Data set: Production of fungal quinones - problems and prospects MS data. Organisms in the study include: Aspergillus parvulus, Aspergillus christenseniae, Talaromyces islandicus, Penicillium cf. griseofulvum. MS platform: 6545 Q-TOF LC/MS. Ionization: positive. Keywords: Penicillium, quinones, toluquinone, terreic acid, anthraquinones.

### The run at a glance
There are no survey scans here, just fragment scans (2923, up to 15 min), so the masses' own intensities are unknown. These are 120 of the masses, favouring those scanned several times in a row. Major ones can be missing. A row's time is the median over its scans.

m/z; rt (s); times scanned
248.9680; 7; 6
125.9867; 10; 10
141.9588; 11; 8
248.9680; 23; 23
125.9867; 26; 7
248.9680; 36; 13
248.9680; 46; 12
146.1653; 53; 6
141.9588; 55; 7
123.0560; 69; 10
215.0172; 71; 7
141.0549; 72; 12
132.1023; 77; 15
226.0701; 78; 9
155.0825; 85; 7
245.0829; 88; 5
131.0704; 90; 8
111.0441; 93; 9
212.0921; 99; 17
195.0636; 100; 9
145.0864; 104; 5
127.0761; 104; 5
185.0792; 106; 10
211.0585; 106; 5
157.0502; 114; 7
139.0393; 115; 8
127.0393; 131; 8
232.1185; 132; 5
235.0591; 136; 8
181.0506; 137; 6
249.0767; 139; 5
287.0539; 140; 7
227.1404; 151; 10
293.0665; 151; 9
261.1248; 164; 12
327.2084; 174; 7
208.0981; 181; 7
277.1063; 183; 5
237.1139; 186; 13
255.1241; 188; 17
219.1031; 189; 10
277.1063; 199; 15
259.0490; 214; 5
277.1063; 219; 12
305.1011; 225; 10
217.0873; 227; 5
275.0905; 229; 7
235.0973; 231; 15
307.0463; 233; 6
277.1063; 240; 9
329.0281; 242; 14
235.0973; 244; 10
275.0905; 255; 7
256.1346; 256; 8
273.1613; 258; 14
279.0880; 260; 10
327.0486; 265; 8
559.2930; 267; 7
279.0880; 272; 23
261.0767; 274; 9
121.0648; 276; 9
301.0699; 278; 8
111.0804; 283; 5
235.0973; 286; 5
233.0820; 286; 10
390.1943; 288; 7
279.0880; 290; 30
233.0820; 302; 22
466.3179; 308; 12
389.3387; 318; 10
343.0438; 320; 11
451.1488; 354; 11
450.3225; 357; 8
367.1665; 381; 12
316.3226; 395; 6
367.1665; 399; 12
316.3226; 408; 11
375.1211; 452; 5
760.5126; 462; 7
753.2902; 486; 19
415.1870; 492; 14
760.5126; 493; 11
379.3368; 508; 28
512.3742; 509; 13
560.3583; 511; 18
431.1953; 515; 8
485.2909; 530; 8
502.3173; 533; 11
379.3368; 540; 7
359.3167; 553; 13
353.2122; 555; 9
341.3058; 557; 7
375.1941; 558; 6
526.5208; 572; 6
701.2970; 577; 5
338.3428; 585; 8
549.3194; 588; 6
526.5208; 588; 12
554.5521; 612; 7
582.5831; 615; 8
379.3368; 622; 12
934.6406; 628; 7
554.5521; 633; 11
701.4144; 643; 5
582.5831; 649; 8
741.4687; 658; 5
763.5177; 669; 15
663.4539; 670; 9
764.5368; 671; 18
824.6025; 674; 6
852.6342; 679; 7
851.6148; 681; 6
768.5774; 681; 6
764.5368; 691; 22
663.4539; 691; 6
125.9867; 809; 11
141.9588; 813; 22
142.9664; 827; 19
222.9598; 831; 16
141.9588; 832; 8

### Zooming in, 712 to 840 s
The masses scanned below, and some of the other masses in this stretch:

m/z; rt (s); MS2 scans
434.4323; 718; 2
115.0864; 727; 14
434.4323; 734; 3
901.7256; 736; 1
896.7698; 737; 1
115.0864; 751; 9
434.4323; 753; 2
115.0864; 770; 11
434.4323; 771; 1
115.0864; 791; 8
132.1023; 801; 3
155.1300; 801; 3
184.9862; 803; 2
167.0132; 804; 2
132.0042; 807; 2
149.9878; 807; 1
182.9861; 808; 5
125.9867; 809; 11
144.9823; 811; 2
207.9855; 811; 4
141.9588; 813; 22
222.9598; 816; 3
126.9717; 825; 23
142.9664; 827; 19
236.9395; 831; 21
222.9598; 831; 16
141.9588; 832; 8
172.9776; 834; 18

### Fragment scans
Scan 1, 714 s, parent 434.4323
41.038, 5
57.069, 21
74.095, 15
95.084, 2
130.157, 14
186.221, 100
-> Low-mass fragments fit 74.095 C4H12N+, 57.069 C4H9+, 41.038 C3H5+. Formula: undetermined. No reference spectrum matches.

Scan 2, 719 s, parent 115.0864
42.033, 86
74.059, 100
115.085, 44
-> Tentative composition C5H11N2O+. This scan alone may not settle the call. Confidence 0.69.
Peak formulas, by exact mass: m/z 42.033 C2H4N+ (loss of C3H7NO) | m/z 74.059 C3H8NO+ (loss of C2H3N) | m/z 115.085 C5H11N2O+ (precursor)

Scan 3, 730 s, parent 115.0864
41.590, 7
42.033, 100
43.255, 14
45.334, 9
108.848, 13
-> Tentative composition C5H11N2O+. This scan alone may not settle the call. Confidence 0.71.
Peak formulas, by exact mass: m/z 42.033 C2H4N+ (loss of C3H7NO)

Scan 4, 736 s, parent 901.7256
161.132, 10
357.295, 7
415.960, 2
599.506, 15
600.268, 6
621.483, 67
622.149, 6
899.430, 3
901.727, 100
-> Tentative composition C57H98NaO6+.
Peak formulas, by exact mass: m/z 161.132 C12H17+ | m/z 901.727 C57H98NaO6+ (precursor)

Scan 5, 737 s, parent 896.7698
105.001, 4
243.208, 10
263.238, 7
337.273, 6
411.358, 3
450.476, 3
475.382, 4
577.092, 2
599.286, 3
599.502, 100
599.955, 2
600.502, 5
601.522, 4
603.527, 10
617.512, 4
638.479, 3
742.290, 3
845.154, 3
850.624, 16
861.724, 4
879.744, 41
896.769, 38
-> [M+NH4]+ of TG 54:6, C57H98O6 (rule-based lipid annotation).
Peak formulas, by exact mass: m/z 243.208 C18H27+ | m/z 337.273 C21H37O3+ | m/z 599.502 C39H67O4+ | m/z 617.512 C39H69O5+ | m/z 879.744 C57H99O6+ (loss of NH3) | m/z 896.769 C57H102NO6+ (precursor)

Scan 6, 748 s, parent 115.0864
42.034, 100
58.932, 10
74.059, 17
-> Tentative composition C5H11N2O+. Confidence 0.52.
Peak formulas, by exact mass: m/z 42.034 C2H4N+ (loss of C3H7NO)

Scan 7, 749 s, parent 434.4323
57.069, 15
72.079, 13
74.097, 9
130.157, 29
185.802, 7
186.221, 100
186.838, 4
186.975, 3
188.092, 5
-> Low-mass fragments fit 74.097 C4H12N+, 57.069 C4H9+. Formula: undetermined. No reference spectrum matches.

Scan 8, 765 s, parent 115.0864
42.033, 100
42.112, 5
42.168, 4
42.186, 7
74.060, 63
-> Tentative composition C5H11N2O+. This scan alone may not settle the call. Confidence 0.85.
Peak formulas, by exact mass: m/z 42.033 C2H4N+ (loss of C3H7NO) | m/z 74.060 C3H8NO+ (loss of C2H3N)

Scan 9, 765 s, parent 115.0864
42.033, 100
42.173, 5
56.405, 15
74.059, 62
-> Tentative composition C5H11N2O+. This scan alone may not settle the call. Confidence 0.85.
Peak formulas, by exact mass: m/z 42.033 C2H4N+ (loss of C3H7NO) | m/z 74.059 C3H8NO+ (loss of C2H3N)

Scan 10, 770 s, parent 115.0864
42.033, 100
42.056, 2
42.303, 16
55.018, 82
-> Tentative composition C5H11N2O+. This scan alone may not settle the call. Confidence 0.89.
Peak formulas, by exact mass: m/z 42.033 C2H4N+ (loss of C3H7NO) | m/z 55.018 C3H3O+ (loss of C2H8N2)
Chance of each structure for C5H12N2O2 [M+H-H2O]+: 11% Ornithine, NCCCC(N)C(=O)O | 89% something else

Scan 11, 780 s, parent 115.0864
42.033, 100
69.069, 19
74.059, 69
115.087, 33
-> Tentative composition C5H11N2O+. This scan alone may not settle the call. Confidence 0.86.
Peak formulas, by exact mass: m/z 42.033 C2H4N+ (loss of C3H7NO) | m/z 74.059 C3H8NO+ (loss of C2H3N) | m/z 115.087 C5H11N2O+ (precursor)

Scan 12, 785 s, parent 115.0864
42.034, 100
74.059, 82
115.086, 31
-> Tentative composition C5H11N2O+. This scan alone may not settle the call. Confidence 0.89.
Peak formulas, by exact mass: m/z 42.034 C2H4N+ (loss of C3H7NO) | m/z 74.059 C3H8NO+ (loss of C2H3N) | m/z 115.086 C5H11N2O+ (precursor)

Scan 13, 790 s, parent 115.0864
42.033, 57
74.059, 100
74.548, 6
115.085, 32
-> Tentative composition C5H11N2O+. This scan alone may not settle the call. Confidence 0.70.
Peak formulas, by exact mass: m/z 42.033 C2H4N+ (loss of C3H7NO) | m/z 74.059 C3H8NO+ (loss of C2H3N) | m/z 115.085 C5H11N2O+ (precursor)

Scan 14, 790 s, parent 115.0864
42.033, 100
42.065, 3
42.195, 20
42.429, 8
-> Tentative composition C5H11N2O+. This scan alone may not settle the call. Confidence 0.69.
Peak formulas, by exact mass: m/z 42.033 C2H4N+ (loss of C3H7NO)

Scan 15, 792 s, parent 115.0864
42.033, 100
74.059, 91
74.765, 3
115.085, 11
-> Tentative composition C5H11N2O+. This scan alone may not settle the call. Confidence 0.68.
Peak formulas, by exact mass: m/z 42.033 C2H4N+ (loss of C3H7NO) | m/z 74.059 C3H8NO+ (loss of C2H3N) | m/z 115.085 C5H11N2O+ (precursor)

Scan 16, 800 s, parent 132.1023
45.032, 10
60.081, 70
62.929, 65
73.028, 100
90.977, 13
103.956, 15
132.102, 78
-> Likely formula C6H14NO2 ([M]+, ion C6H14NO2+). Confidence 0.77. Likely class: Organonitrogen compounds.
Peak formulas, by exact mass: m/z 45.032 C2H5O+ (loss of C4H9NO) | m/z 60.081 C3H10N+ (loss of C3H4O2) | m/z 73.028 C3H5O2+ (loss of C3H9N) | m/z 132.102 C6H14NO2+ (precursor)
Chance of each structure: 44% 2-formyloxyethyl(trimethyl)azanium, C[N+](C)(C)CCOC=O as [M]+ | 11% Beta-alanine betaine, C[N+](C)(C)CCC(=O)[O-] as [M+H]+ | 45% something else

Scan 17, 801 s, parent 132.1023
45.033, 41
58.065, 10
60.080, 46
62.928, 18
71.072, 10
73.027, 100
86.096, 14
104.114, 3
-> The ion is C6H14NO2+. Confidence 1.00.
Peak formulas, by exact mass: m/z 45.033 C2H5O+ (loss of C4H9NO) | m/z 58.065 C3H8N+ (loss of C3H6O2) | m/z 60.080 C3H10N+ (loss of C3H4O2) | m/z 73.027 C3H5O2+ (loss of C3H9N) | m/z 86.096 C5H12N+ (loss of CH2O2)
Chance of each structure for C6H14NO2 [M]+: 26% 2-formyloxyethyl(trimethyl)azanium, C[N+](C)(C)CCOC=O | 74% something else

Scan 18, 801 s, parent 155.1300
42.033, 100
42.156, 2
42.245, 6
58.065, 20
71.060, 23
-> Likely formula C7H14N4 ([M+H]+, ion C7H15N4+). Confidence 0.91.
Peak formulas, by exact mass: m/z 42.033 C2H4N+ | m/z 58.065 C3H8N+ (loss of C4H7N3) | m/z 71.060 C3H7N2+ (loss of C4H8N2)
Chance of each structure for C7H14N4 [M+H]+: 6% 1,4-dimethyl-1,4-diazepane-5,7-diimine, CN1CCN(C)C(=N)CC1=N | 4% 1-(1-cyanoethyl)-1,3,3-trimethylguanidine, CC(C#N)N(C)C(=N)N(C)C | 90% something else

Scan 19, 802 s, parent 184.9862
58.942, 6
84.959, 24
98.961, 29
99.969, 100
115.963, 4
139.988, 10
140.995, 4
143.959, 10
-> Reads as inorganic or metal-containing ion. Confidence 0.80.

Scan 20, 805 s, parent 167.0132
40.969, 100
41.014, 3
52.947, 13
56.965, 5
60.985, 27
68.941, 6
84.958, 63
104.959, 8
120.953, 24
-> Reads as inorganic or metal-containing ion. Confidence 0.80.

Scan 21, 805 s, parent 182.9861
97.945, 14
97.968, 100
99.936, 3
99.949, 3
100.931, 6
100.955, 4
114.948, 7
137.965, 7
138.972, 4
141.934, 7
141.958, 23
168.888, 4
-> Reads as inorganic or metal-containing ion. Confidence 0.80.

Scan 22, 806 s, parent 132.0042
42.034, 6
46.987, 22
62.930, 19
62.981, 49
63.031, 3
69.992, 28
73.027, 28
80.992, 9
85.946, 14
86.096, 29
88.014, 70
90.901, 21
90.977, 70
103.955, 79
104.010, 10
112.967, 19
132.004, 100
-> Reads as inorganic or metal-containing ion. This scan alone may not settle the call. Confidence 0.78.

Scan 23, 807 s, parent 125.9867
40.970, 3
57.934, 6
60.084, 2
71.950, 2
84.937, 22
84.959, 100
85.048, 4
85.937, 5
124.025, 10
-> Reads as inorganic or metal-containing ion. This scan alone may not settle the call. Confidence 0.67.

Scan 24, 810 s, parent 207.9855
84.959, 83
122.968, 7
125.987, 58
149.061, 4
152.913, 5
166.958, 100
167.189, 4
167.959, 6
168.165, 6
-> Reads as inorganic or metal-containing ion. Confidence 0.80.

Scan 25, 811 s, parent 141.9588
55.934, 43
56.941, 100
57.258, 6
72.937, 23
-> Reads as inorganic or metal-containing ion. Confidence 0.80.

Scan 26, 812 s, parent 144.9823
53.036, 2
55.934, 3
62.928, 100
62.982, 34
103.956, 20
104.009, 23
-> Reads as inorganic or metal-containing ion. Confidence 0.80.

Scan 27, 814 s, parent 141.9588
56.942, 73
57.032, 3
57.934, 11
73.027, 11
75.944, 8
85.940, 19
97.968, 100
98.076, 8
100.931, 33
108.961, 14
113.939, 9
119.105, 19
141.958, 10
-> Reads as inorganic or metal-containing ion. Confidence 0.80.

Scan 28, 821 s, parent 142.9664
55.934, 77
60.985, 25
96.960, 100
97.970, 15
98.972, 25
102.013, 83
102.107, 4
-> Tentatively Dalapon, CC(Cl)(Cl)C(=O)O or a related isomer (C3H4Cl2O2, [M+H]+).

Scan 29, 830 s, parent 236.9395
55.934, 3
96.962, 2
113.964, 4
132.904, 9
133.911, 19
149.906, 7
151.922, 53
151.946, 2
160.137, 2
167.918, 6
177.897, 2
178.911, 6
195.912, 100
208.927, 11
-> Reads as inorganic or metal-containing ion. Confidence 0.80.

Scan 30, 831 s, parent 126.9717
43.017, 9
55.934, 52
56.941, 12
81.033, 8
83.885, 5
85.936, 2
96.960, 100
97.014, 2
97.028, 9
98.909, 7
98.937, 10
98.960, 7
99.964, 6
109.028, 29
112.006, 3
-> Tentative composition C3H5Cl2O+. This scan alone may not settle the call. Confidence 0.63.
Peak formulas, by exact mass: m/z 43.017 C2H3O+ (loss of CH2Cl2) | m/z 96.960 C2H3Cl2+ (loss of CH2O)
Chance of each structure for C3H4Cl2O [M+H]+: 17% Bis(chloromethyl) ketone, O=C(CCl)CCl | 83% something else

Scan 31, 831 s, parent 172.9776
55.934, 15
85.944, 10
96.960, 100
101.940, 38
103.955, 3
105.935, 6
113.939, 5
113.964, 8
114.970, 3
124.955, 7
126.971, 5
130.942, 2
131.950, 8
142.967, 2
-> Reads as inorganic or metal-containing ion. Confidence 0.80.

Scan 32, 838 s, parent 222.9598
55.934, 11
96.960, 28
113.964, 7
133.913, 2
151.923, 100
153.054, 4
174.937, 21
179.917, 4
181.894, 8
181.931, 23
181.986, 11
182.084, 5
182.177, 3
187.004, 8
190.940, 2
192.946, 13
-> Reads as inorganic or metal-containing ion. Confidence 0.80.

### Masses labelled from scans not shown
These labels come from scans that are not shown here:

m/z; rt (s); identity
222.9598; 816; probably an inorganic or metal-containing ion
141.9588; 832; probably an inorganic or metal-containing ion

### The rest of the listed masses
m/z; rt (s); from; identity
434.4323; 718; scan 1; no label
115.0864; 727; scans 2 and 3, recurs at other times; tentatively C5H11N2O+ (perhaps background, or a peak's tail)
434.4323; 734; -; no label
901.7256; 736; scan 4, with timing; probably [M+Na]+ of the molecule that gives 896.7698 (TG 54:6)
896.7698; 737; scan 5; TG 54:6, C57H98O6 [M+NH4]+
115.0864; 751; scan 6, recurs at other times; tentatively C5H11N2O+ (perhaps background, or a peak's tail)
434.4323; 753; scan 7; no label
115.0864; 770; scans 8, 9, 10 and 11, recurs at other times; tentatively C5H11N2O+ (perhaps background, or a peak's tail)
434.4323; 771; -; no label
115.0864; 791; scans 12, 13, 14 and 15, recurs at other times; tentatively C5H11N2O+ (perhaps background, or a peak's tail)
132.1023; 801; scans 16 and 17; probably C6H14NO2 [M]+
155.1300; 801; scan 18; probably C7H14N4 [M+H]+
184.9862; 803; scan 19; probably an inorganic or metal-containing ion
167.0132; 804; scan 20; probably an inorganic or metal-containing ion
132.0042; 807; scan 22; probably an inorganic or metal-containing ion
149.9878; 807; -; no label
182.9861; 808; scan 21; probably an inorganic or metal-containing ion
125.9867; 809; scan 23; probably an inorganic or metal-containing ion
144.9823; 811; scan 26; probably an inorganic or metal-containing ion
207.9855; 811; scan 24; probably an inorganic or metal-containing ion
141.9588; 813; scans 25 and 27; probably an inorganic or metal-containing ion
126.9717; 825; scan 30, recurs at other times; tentatively C3H5Cl2O+ (perhaps background, or a peak's tail)
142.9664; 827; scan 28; tentatively Dalapon or an isomer, C3H4Cl2O2 [M+H]+
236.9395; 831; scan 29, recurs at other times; probably an inorganic or metal-containing ion (perhaps background, or a peak's tail)
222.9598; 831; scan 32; probably an inorganic or metal-containing ion
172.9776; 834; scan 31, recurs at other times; probably an inorganic or metal-containing ion (perhaps background, or a peak's tail)

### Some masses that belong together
- At 737 s, 2 masses probably come from one molecule, TG 54:6 (C57H98O6): 896.7698 [M+NH4]+ and 901.7256 [M+Na]+.